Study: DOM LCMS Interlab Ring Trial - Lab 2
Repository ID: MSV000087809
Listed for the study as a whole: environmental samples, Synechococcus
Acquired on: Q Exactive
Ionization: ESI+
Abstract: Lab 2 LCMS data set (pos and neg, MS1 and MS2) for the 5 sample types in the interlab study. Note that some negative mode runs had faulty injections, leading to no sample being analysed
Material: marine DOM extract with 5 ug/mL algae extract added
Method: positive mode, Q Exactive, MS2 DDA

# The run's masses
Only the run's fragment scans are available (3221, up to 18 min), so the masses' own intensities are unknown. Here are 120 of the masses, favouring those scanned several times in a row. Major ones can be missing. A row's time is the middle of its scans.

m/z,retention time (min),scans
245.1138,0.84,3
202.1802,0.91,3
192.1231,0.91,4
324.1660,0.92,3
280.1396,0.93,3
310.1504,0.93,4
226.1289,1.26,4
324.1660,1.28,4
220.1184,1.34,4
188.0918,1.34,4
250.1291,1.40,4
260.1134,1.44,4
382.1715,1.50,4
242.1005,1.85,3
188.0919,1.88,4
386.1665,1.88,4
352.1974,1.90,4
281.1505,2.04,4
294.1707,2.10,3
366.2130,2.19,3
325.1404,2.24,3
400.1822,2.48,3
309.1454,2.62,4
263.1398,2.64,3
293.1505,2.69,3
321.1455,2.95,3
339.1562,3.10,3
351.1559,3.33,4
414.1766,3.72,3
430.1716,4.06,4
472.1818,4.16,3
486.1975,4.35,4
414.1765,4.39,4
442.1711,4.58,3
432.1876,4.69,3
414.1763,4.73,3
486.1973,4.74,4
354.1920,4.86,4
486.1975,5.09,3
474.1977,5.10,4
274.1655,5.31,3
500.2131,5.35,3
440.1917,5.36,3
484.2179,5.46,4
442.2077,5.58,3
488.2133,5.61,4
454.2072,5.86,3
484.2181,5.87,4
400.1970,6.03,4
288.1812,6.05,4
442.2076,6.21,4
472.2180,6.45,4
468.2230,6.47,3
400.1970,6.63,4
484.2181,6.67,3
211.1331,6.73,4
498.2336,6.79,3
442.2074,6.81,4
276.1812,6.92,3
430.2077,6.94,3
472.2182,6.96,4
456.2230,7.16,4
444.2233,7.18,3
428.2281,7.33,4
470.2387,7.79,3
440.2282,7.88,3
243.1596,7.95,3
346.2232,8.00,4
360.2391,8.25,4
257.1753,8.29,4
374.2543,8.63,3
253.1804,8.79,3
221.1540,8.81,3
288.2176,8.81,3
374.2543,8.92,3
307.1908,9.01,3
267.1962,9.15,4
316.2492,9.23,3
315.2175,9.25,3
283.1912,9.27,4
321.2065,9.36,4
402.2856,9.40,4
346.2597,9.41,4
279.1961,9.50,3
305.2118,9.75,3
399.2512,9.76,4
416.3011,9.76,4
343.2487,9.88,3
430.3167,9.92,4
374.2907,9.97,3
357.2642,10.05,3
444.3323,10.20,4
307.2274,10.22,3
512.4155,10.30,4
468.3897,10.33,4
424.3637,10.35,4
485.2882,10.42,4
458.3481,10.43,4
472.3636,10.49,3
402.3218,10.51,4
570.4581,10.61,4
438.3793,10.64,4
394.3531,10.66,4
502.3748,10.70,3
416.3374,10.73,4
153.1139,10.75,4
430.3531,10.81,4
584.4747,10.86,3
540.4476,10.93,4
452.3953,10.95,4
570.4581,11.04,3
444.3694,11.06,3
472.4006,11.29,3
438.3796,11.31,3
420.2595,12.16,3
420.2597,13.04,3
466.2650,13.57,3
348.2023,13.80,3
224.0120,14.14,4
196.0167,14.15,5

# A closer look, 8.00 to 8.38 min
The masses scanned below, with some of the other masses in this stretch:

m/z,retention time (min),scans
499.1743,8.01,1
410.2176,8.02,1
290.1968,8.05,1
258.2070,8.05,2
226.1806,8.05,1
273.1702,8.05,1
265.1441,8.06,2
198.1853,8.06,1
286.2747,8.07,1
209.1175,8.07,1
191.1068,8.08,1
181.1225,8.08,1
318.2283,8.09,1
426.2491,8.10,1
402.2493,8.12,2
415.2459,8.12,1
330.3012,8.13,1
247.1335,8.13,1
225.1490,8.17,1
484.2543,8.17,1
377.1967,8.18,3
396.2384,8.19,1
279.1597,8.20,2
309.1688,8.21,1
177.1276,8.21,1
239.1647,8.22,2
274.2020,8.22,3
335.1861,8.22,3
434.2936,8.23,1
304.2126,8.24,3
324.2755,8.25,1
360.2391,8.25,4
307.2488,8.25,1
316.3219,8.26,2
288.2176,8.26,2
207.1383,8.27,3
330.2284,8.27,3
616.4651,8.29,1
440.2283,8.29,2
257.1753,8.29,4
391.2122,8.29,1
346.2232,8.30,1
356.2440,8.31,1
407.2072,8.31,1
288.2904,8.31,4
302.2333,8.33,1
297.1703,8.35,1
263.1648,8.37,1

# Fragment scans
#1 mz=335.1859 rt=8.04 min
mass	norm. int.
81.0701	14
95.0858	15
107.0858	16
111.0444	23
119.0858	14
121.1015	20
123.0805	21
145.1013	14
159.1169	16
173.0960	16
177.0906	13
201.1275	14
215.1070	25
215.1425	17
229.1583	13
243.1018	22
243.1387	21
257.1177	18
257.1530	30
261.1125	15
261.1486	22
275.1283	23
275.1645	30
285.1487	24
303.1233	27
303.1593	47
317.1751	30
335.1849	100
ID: Composition C19H27O5+; not identified further.

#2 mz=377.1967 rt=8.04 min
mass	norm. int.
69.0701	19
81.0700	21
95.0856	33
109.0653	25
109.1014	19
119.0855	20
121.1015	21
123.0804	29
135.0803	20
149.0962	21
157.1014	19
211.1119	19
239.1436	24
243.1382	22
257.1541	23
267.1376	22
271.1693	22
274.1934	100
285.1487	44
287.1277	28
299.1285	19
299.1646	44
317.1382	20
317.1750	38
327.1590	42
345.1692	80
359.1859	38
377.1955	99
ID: Composition C21H29O6+; not identified further.

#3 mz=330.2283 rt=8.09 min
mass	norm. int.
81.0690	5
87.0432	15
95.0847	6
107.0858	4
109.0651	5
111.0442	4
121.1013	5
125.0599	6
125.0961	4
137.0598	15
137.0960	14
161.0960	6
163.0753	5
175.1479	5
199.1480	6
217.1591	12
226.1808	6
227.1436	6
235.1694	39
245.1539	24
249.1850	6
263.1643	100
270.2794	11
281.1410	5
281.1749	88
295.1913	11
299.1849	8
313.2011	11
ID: Composition C17H32NO5+; not identified further.

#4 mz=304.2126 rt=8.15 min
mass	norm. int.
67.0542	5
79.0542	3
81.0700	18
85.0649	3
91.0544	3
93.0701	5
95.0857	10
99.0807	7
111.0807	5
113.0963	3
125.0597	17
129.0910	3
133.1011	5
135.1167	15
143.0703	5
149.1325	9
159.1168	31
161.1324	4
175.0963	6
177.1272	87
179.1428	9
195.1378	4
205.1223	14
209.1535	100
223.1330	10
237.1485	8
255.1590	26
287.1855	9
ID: Composition C15H30NO5+; not identified further.

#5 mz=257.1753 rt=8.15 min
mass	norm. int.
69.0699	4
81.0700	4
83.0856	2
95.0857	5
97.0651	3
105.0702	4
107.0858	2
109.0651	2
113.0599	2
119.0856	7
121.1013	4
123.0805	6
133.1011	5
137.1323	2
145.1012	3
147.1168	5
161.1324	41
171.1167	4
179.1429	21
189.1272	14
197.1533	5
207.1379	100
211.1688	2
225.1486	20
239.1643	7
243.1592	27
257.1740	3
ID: Composition C14H25O4+; not identified further.

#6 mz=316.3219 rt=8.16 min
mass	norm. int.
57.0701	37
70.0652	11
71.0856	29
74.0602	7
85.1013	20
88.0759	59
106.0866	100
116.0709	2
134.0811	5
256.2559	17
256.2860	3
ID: Composition C19H42NO2+; not identified further.

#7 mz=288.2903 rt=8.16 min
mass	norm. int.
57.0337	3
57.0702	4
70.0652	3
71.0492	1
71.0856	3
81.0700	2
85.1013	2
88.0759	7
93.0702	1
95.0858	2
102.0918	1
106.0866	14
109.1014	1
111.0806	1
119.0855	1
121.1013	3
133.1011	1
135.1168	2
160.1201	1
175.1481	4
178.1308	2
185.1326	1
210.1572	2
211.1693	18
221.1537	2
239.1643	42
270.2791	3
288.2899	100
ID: Composition C17H38NO2+; not identified further.

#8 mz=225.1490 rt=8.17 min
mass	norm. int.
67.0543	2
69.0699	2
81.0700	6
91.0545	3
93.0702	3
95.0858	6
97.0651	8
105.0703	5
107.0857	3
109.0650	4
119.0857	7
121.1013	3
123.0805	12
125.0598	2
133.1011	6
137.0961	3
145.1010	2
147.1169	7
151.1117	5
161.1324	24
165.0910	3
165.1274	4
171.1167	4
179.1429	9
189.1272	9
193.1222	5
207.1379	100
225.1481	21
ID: Composition C13H21O3+; not identified further.

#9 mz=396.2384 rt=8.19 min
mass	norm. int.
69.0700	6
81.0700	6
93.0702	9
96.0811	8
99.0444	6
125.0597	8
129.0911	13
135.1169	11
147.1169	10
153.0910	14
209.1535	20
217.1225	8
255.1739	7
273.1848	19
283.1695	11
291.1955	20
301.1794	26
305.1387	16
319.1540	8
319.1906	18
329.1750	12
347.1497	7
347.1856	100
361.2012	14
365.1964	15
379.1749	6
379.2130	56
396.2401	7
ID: Composition C21H34NO6+; not identified further.

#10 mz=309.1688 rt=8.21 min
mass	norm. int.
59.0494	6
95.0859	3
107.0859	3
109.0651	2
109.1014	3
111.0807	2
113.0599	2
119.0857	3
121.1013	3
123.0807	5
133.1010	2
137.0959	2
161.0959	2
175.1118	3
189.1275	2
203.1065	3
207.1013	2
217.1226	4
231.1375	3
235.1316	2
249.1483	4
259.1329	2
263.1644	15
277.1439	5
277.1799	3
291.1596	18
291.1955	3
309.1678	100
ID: Neutral losses: C2H4O2 to 249.1483. By mass alone: 119.0857 C9H11+, 109.1014 C8H13+, 107.0859 C8H11+, 95.0859 C7H11+, 59.0494 C3H7O+. Tentative formulas, best first: C12H26ClN4O3+ 0.09. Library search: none. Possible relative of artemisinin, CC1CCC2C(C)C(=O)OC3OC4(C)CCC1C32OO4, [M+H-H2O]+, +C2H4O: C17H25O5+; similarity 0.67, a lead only.

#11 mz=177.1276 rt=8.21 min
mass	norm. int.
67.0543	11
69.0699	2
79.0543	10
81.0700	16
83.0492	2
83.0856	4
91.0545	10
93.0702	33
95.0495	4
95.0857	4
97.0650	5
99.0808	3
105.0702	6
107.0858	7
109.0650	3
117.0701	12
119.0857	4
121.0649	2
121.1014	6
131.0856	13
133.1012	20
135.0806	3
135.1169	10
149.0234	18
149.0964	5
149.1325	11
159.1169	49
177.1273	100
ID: Composition C12H17O+; not identified further.

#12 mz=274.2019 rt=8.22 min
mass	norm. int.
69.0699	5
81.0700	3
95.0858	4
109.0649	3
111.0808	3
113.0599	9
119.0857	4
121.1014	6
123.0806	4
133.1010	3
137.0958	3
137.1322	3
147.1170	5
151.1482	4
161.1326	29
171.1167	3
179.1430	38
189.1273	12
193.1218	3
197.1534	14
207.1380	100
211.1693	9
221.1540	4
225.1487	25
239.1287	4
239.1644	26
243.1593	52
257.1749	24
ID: Composition C14H28NO4+; not identified further.

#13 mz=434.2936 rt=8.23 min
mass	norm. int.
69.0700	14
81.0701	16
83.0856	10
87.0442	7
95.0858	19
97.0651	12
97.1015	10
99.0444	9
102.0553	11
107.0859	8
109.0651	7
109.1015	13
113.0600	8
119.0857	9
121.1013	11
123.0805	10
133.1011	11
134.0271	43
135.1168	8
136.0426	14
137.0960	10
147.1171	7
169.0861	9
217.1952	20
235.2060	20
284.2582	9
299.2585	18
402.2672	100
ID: C22H44NO5S+; most likely C22H43NO5S as [M+H]+. No structure assigned. Likely class: Carboxylic acids and derivatives.

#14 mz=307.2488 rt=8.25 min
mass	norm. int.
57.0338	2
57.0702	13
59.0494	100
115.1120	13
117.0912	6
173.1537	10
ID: C16H35O5+; most likely C16H34O5 as [M+H]+. No structure assigned. Likely class: Organooxygen compounds.

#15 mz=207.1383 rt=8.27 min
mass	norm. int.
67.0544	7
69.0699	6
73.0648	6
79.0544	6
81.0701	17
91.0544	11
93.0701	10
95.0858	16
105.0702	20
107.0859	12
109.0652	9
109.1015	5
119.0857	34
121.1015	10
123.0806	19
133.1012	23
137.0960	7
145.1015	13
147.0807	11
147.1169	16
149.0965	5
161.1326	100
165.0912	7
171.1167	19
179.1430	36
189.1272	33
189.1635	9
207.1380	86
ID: Composition C13H19O2+; not identified further.

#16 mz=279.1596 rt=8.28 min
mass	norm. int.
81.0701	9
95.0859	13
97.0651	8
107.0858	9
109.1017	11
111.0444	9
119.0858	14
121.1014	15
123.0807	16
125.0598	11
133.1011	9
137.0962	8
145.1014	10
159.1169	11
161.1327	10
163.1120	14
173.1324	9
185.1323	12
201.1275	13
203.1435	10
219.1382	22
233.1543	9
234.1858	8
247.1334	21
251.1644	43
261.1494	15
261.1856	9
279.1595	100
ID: Composition C16H23O4+; not identified further.

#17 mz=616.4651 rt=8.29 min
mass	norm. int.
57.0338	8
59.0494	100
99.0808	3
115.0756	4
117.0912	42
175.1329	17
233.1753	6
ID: Likely PPG (10), CC(O)COC(C)COC(C)COC(C)COC(C)COC(C)COC(C)COC(C)COC(C)COC(C)CO (C30H62O11, [M+NH4]+). Likely class: Organooxygen compounds.
Ranked candidates for C30H62O11 [M+NH4]+:
PPG (10), CC(O)COC(C)COC(C)COC(C)COC(C)COC(C)COC(C)COC(C)COC(C)COC(C)CO 81%
CC(O)COC(C)COC(C)COC(C)COC(C)COCC(C)OCC(C)OCC(C)OCC(C)OCC(C)O 6%
none of these 13%

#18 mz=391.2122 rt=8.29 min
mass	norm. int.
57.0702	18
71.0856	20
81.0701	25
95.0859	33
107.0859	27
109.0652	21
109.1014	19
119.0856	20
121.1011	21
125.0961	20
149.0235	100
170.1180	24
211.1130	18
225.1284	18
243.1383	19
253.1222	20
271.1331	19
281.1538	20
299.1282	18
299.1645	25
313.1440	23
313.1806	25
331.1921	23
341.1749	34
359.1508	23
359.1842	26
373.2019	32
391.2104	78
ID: C22H31O6+; most likely C22H30O6 as [M+H]+. No structure assigned.
Ranked candidates for C22H30O6 [M+H]+:
Neoquassin, COC1=CC(C)C2CC3OC(O)CC4C(C)=C(OC)C(=O)C(C2(C)C1=O)C34C 16%
COc1c(C(C)C)c(O)c(O)c2c1C(OC)C1OC(=O)C23CCCC(C)(C)C13 7%
6,7-Dimethoxy-7-epirosmanol, COC1c2cc(C(C)C)c(O)c(O)c2C23CCCC(C)(C)C2C1(OC)OC3=O 6%
none of these 71%

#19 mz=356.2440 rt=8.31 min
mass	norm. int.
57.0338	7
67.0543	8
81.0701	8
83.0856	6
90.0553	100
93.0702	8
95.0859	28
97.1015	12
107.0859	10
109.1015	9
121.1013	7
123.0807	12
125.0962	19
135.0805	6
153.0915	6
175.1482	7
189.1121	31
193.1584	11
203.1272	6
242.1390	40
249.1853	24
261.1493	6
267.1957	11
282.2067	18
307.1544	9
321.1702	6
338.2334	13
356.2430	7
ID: Composition C19H34NO5+; not identified further. Likely class: Carboxylic acids and derivatives.

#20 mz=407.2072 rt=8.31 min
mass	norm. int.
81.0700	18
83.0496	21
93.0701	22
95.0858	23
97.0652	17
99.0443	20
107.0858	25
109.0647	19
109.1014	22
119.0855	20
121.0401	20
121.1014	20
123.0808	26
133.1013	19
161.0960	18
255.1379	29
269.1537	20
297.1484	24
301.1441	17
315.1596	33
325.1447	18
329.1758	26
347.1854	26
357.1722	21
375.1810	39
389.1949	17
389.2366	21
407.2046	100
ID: C22H31O7+; most likely C22H30O7 as [M+H]+. No structure assigned.

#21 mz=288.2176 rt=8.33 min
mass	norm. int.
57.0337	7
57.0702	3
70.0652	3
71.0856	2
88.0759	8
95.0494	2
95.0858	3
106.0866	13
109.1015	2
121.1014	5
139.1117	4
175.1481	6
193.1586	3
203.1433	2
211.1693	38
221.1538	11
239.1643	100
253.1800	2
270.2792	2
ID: Composition C15H30NO4+; not identified further.

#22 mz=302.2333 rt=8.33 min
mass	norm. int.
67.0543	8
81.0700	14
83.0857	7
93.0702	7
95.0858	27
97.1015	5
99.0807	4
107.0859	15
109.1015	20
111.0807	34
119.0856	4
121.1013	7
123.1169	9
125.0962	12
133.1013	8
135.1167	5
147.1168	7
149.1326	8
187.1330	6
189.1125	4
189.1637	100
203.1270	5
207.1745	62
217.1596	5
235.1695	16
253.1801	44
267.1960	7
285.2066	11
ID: Composition C16H32NO4+; not identified further.

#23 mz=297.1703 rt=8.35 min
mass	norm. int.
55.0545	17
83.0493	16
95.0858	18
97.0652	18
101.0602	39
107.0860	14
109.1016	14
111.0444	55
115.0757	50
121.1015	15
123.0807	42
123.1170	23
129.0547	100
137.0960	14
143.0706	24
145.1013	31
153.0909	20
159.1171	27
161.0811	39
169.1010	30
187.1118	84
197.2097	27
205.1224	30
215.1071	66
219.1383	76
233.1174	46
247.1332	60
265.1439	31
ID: Neutral losses: CH4O to 265.1439. C16H25O5+; most likely C16H24O5 as [M+H]+. No structure assigned.

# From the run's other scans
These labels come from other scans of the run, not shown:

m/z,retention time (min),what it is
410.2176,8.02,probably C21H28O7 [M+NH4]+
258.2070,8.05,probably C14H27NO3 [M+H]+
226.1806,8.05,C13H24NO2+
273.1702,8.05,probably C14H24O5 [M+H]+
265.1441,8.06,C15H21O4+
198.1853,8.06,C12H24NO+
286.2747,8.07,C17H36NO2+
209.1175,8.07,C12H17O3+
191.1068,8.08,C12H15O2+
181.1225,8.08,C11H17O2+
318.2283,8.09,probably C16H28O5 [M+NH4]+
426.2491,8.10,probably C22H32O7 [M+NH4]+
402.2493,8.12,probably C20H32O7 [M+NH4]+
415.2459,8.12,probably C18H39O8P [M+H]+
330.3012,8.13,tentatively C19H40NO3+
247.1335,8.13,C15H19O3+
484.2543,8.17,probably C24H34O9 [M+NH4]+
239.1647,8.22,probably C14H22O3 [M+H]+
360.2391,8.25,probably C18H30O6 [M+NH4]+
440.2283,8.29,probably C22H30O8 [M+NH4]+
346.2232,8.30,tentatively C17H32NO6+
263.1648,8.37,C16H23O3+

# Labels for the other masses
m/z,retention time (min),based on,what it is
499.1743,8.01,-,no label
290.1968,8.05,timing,probably [M+NH4]+ of the molecule that gives 273.1702 (C14H24O5)
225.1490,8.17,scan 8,C13H21O3+
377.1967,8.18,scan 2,C21H29O6+
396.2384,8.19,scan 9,C21H34NO6+
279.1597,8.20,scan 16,C16H23O4+
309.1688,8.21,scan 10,no label
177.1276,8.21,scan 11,C12H17O+
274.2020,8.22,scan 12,C14H28NO4+
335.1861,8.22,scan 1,C19H27O5+
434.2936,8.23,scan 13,probably C22H43NO5S [M+H]+
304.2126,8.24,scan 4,C15H30NO5+
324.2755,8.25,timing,probably [M+NH4]+ of the molecule that gives 307.2488 (C16H34O5)
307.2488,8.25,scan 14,probably C16H34O5 [M+H]+
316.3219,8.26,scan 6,C19H42NO2+
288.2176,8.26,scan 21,C15H30NO4+
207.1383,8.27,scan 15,C13H19O2+
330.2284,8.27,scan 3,C17H32NO5+
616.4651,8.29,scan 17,"likely PPG (10), C30H62O11 [M+NH4]+, usually a lab contaminant"
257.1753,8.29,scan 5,C14H25O4+
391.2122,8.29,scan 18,probably C22H30O6 [M+H]+
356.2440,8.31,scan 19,C19H34NO5+
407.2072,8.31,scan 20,probably C22H30O7 [M+H]+
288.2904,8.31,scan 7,probably C17H38NO2+
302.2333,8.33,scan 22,C16H32NO4+
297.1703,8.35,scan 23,probably C16H24O5 [M+H]+

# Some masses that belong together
- At 8.05 min, 2 masses probably come from one molecule, C14H24O5: 273.1702 [M+H]+ and 290.1968 [M+NH4]+.
- At 8.25 min, 2 masses probably come from one molecule, C16H34O5: 307.2488 [M+H]+ and 324.2755 [M+NH4]+.